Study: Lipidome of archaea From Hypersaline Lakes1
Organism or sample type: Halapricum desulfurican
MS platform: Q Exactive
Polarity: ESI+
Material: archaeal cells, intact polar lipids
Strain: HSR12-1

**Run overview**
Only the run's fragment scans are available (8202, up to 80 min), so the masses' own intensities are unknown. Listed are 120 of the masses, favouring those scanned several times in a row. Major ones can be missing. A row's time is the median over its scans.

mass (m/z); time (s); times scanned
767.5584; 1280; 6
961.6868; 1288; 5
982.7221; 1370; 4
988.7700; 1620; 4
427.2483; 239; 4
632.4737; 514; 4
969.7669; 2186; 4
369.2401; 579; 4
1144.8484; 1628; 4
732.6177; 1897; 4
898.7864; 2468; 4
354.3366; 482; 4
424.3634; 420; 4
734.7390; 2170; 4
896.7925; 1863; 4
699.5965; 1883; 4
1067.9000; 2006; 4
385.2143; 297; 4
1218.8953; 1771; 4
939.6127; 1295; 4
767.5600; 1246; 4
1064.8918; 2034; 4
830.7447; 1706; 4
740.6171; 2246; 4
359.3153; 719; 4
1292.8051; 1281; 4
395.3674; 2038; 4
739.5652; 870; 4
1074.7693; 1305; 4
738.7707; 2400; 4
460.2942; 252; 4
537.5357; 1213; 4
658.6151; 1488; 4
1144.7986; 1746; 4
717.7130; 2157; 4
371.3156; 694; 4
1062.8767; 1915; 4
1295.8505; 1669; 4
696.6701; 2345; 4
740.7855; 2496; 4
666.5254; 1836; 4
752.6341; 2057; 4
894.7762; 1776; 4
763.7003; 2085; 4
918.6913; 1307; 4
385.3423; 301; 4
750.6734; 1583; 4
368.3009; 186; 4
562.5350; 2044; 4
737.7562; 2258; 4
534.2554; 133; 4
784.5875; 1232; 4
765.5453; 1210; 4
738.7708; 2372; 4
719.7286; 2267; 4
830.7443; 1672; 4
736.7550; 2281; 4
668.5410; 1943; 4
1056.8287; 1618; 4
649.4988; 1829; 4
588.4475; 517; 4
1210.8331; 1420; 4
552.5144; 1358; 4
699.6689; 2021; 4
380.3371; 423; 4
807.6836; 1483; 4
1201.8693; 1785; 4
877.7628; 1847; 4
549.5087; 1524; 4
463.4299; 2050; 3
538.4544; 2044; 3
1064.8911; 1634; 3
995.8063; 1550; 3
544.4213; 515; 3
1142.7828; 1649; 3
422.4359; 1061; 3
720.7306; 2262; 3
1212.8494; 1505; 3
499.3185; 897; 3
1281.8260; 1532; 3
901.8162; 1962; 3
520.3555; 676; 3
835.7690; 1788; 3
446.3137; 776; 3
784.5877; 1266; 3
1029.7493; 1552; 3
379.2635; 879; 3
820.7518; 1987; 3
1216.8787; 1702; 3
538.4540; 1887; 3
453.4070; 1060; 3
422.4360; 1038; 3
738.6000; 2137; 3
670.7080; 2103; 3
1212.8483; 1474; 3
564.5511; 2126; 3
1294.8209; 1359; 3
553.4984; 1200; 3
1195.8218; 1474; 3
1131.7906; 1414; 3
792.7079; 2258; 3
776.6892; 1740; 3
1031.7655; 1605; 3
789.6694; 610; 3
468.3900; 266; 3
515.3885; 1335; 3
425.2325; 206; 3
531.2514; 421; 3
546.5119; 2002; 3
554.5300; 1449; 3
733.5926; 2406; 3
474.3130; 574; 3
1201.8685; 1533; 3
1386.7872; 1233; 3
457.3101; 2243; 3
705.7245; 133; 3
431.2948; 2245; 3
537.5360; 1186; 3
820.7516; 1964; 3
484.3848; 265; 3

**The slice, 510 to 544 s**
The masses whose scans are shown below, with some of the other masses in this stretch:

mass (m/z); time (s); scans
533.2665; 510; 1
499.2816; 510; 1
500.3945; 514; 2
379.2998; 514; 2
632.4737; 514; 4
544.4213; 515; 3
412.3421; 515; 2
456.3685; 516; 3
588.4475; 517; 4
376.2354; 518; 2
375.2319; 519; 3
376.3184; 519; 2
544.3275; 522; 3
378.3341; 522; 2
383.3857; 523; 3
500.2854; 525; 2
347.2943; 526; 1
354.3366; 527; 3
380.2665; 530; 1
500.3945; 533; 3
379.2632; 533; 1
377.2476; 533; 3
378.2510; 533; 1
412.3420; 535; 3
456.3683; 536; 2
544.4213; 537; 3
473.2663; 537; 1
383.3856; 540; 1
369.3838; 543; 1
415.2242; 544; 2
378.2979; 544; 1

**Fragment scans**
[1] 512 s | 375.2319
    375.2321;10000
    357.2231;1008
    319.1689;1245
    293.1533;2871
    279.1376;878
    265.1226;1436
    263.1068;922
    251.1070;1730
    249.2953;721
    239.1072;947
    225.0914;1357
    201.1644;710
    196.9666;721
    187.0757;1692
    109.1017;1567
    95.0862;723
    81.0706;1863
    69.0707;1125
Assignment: Losses from the precursor: H2O to 357.2231. Fragment formulas: 251.1070 C17H15O2+, 187.0757 C12H11O2+, 81.0706 C6H9+. Tentative composition C26H31O2+.

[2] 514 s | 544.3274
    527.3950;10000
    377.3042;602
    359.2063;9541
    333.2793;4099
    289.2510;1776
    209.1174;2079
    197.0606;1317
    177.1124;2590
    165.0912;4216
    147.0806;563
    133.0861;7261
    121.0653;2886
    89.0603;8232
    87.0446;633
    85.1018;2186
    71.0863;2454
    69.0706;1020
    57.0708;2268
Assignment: Low-mass fragments fit 133.0861 C6H13O3+, 121.0653 C8H9O+, 89.0603 C4H9O2+, 85.1018 C6H13+, 71.0863 C5H11+.

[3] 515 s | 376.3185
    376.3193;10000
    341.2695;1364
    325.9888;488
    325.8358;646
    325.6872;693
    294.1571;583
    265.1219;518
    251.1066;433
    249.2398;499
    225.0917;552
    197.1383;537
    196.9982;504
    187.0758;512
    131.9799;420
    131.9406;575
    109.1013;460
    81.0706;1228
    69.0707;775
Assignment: Composition C22H43NNaO2+; not identified further. This ion alone may not settle the call.

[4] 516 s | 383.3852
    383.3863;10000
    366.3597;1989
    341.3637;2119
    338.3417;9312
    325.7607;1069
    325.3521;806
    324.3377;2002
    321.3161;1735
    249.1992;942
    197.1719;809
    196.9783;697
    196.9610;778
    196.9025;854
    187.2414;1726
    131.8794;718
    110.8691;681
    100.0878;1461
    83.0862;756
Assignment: Losses from the precursor: NH3 to 366.3597. Low-mass fragments fit 100.0878 C4H10N3+, 83.0862 C6H11+.

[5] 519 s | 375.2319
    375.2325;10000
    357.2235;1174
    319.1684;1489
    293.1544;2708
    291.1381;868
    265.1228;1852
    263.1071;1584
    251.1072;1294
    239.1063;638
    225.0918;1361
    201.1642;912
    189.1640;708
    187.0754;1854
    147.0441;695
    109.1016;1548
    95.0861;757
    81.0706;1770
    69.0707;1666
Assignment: Losses from the precursor: H2O to 357.2235. Assigned ions: 293.1544 C20H21O2+, 187.0754 C12H11O2+. Tentative composition C26H31O2+.

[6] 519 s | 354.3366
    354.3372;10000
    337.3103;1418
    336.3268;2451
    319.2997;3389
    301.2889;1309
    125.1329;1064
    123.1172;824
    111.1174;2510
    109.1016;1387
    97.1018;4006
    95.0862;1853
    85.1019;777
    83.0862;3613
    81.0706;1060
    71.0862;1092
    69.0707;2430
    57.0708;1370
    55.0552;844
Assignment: Peaks explained: 111.1174 C8H15+, 97.1018 C7H13+, 83.0862 C6H11+. Composition C22H44NO2+; not identified further.

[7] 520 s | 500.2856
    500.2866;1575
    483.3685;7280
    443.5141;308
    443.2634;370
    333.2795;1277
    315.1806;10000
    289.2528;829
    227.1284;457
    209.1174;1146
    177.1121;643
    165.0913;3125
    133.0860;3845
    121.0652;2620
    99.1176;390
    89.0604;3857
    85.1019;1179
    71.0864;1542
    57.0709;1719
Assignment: Low-mass fragments fit 121.0652 C8H9O+, 89.0604 C4H9O2+, 85.1019 C6H13+.

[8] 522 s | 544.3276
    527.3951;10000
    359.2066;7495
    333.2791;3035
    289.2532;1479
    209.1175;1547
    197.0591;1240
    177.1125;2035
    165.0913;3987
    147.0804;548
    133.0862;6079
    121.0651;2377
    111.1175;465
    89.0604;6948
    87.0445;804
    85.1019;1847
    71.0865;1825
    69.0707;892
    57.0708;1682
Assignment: Low-mass fragments fit 133.0862 C6H13O3+, 121.0651 C8H9O+, 89.0604 C4H9O2+, 85.1019 C6H13+, 69.0707 C5H9+.

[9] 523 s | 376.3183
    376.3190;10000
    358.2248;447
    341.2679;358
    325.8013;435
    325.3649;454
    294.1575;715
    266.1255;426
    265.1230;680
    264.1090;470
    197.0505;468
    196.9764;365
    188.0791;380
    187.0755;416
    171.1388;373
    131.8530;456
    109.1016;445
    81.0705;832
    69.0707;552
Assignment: Tentative composition C22H43NNaO2+. This ion alone may not settle the call.

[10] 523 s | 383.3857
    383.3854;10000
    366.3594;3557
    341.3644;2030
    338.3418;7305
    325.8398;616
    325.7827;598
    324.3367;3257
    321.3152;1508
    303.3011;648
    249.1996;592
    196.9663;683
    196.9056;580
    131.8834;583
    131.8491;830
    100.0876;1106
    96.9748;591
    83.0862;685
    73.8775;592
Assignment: Losses from the precursor: NH3 to 366.3594. Low-mass fragments fit 100.0876 C4H10N3+, 83.0862 C6H11+.

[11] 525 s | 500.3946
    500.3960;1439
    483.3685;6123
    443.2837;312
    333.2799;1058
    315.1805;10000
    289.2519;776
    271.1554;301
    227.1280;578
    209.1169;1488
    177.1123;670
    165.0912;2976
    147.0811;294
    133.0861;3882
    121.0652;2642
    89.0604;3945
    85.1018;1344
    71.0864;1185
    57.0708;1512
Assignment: Fragments: 165.0912 C10H13O2+, 121.0652 C8H9O+. Composition C28H54NO6+; not identified further.

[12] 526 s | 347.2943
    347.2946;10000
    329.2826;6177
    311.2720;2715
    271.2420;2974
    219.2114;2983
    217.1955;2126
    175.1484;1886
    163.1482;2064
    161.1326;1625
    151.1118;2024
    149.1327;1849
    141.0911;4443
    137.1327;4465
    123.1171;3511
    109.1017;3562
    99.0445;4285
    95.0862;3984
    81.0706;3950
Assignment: Low-mass fragments fit 137.1327 C10H17+, 109.1017 C8H13+, 99.0445 C5H7O2+, 95.0862 C7H11+, 81.0706 C6H9+.

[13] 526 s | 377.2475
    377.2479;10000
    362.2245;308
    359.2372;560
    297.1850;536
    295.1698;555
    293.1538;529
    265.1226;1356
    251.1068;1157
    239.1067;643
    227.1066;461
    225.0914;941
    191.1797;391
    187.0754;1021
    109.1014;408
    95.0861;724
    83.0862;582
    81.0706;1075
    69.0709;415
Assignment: Losses from the precursor: H2O to 359.2372. Assigned ions: 265.1226 C18H17O2+, 225.0914 C15H13O2+, 187.0754 C12H11O2+, 81.0706 C6H9+. Tentative composition C26H33O2+.
Structure candidates for C26H32O2 [M+H]+, most likely first: CC(C)=CCCC(C)=CCCC(C)=CCC1=C(C)C(=O)c2ccccc2C1=O 38%; CC(C)=CCCC(C)=CCCC1(C)C=Cc2c(C)c(O)c3ccccc3c2O1 8%; none of these 54%

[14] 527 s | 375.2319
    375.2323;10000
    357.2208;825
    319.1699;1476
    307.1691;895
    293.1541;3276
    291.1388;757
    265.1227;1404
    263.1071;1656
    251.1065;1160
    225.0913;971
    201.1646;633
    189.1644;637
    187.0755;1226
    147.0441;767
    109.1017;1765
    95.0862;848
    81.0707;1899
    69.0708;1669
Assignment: Losses from the precursor: C4H8 to 319.1699, C5H8 to 307.1691. Assigned ions: 293.1541 C20H21O2+, 109.1017 C8H13+, 81.0707 C6H9+. Tentative composition C26H31O2+.

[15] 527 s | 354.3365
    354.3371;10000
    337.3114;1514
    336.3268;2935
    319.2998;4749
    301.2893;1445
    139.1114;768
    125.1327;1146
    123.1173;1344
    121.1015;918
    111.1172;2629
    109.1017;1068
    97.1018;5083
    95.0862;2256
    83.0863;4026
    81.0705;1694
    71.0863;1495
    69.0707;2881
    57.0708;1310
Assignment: Assigned product ions: 97.1018 C7H13+, 83.0863 C6H11+. Composition C22H44NO2+; not identified further.

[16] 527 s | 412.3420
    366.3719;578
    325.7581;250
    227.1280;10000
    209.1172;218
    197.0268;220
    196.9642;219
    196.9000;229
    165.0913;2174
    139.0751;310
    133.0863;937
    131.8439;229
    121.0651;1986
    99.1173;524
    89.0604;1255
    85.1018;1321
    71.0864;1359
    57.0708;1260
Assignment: C24H46NO4+; most likely C24H42O4 as [M+NH4]+. No structure assigned.
Structure candidates for C24H42O4 [M+NH4]+, most likely first: 2-[2-(2-dodecoxyethoxy)ethoxy]ethoxybenzene, CCCCCCCCCCCCOCCOCCOCCOc1ccccc1 26%; none of these 74%

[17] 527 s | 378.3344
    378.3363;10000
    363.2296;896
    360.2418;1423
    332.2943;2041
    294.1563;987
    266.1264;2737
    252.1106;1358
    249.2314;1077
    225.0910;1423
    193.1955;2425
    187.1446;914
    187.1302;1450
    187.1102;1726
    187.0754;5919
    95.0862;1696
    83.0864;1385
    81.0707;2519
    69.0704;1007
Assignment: Losses from the precursor: C2H6O to 332.2943. Low-mass fragments fit 95.0862 C7H11+, 83.0864 C6H11+, 81.0707 C6H9+, 69.0704 C5H9+.

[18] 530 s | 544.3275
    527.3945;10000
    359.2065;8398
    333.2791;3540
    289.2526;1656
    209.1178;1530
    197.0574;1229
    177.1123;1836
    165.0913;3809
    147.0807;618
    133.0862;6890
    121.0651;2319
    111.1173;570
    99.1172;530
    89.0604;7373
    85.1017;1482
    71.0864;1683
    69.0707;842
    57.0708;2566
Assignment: Low-mass fragments fit 147.0807 C10H11O+, 133.0862 C6H13O3+, 121.0651 C8H9O+, 89.0604 C4H9O2+, 85.1017 C6H13+.

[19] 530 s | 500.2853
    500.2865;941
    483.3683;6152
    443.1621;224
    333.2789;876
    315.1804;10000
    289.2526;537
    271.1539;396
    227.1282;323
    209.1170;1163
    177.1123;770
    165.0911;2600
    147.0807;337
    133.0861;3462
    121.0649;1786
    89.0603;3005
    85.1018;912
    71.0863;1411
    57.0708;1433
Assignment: Low-mass fragments fit 133.0861 C6H13O3+, 121.0649 C8H9O+, 89.0603 C4H9O2+, 85.1018 C6H13+, 71.0863 C5H11+.

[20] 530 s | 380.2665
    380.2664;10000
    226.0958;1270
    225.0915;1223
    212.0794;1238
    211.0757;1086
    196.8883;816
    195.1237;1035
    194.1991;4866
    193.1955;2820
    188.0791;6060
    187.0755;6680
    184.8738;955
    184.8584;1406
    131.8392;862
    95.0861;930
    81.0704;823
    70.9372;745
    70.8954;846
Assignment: Low-mass fragments fit 95.0861 C7H11+, 81.0704 C6H9+.

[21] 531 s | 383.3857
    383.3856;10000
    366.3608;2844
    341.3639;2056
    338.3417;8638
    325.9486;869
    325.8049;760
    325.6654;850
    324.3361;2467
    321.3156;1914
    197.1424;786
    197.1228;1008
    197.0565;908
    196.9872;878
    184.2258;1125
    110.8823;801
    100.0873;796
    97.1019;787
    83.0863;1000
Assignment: Losses from the precursor: NH3 to 366.3608. Low-mass fragments fit 100.0873 C4H10N3+, 97.1019 C7H13+, 83.0863 C6H11+.

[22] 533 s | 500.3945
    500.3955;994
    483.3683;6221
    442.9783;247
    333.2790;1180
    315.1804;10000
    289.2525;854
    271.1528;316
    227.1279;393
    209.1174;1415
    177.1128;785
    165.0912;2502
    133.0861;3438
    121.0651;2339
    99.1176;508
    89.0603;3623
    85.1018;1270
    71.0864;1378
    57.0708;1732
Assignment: Assigned product ions: 165.0912 C10H13O2+, 121.0651 C8H9O+, 57.0708 C4H9+. Composition C28H54NO6+; not identified further. Likely class: Benzene and substituted derivatives.

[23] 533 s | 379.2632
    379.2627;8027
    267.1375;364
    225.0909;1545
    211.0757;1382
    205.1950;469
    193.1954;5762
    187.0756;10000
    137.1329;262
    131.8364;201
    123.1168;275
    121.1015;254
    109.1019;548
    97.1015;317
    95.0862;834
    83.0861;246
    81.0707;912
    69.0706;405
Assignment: Low-mass fragments fit 109.1019 C8H13+, 95.0862 C7H11+, 81.0707 C6H9+.

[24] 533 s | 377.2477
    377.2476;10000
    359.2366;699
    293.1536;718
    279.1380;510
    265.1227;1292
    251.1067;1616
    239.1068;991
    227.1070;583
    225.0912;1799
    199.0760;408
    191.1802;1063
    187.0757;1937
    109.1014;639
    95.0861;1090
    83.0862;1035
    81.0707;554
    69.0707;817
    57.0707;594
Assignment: Assigned product ions: 265.1227 C18H17O2+, 225.0912 C15H13O2+, 187.0757 C12H11O2+. Tentative composition C26H33O2+.
Structure candidates for C26H32O2 [M+H]+, most likely first: CC(C)=CCCC(C)=CCCC(C)=CCC1=C(C)C(=O)c2ccccc2C1=O 38%; CC(C)=CCCC(C)=CCCC1(C)C=Cc2c(C)c(O)c3ccccc3c2O1 8%; none of these 54%

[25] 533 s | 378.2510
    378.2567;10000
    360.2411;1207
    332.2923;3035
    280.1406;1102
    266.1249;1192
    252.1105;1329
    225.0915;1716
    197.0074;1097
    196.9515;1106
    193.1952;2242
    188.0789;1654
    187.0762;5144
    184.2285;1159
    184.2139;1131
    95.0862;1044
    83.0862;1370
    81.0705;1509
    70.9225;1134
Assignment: Losses from the precursor: H2O to 360.2411. Low-mass fragments fit 95.0862 C7H11+, 83.0862 C6H11+, 81.0705 C6H9+.

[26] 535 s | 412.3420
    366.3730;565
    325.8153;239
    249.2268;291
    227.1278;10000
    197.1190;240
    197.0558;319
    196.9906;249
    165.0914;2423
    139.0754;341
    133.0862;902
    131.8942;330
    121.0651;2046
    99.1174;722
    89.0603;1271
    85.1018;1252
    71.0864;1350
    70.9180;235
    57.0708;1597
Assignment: Fragments: 165.0914 C10H13O2+, 121.0651 C8H9O+, 99.1174 C7H15+, 85.1018 C6H13+, 71.0864 C5H11+, 57.0708 C4H9+. C24H46NO4+; most likely C24H42O4 as [M+NH4]+. No structure assigned.

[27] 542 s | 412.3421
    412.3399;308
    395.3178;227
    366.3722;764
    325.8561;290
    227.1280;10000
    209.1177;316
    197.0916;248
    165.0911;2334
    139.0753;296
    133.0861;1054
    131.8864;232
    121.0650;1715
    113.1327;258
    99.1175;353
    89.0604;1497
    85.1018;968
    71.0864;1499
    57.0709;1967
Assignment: Peaks explained: 227.1280 C12H19O4+, 165.0911 C10H13O2+, 121.0650 C8H9O+, 85.1018 C6H13+, 71.0864 C5H11+, 57.0709 C4H9+. C24H46NO4+; most likely C24H42O4 as [M+NH4]+. No structure assigned.
Structure candidates for C24H42O4 [M+NH4]+, most likely first: 2-[2-(2-dodecoxyethoxy)ethoxy]ethoxybenzene, CCCCCCCCCCCCOCCOCCOCCOc1ccccc1 26%; none of these 74%

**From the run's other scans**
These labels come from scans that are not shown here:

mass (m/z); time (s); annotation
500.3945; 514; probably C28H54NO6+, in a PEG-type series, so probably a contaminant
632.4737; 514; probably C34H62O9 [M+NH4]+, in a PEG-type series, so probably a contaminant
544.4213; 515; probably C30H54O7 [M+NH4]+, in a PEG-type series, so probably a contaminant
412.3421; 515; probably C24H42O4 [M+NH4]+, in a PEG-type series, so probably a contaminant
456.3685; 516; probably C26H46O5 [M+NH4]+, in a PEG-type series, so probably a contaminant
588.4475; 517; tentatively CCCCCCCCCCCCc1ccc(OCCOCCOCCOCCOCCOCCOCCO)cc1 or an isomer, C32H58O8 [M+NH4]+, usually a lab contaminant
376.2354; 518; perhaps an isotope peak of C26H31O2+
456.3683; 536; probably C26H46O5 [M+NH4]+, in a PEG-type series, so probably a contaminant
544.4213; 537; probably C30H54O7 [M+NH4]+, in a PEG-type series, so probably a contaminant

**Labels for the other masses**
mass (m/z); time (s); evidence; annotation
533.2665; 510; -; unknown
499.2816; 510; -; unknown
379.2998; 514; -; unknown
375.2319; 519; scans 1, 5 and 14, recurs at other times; tentatively C26H31O2+ (perhaps background, or a peak's tail)
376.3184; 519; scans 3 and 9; probably C22H43NNaO2+
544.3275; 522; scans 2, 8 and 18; unknown
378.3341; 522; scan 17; unknown
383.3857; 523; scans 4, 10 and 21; unknown
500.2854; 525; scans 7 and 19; unknown
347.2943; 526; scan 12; unknown
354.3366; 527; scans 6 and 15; C22H44NO2+
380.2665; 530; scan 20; unknown
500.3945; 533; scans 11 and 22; probably C28H54NO6+, in a PEG-type series, so probably a contaminant
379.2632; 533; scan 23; unknown
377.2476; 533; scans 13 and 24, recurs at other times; tentatively C26H33O2+ (perhaps background, or a peak's tail)
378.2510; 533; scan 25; unknown
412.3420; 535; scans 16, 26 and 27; probably C24H42O4 [M+NH4]+, in a PEG-type series, so probably a contaminant
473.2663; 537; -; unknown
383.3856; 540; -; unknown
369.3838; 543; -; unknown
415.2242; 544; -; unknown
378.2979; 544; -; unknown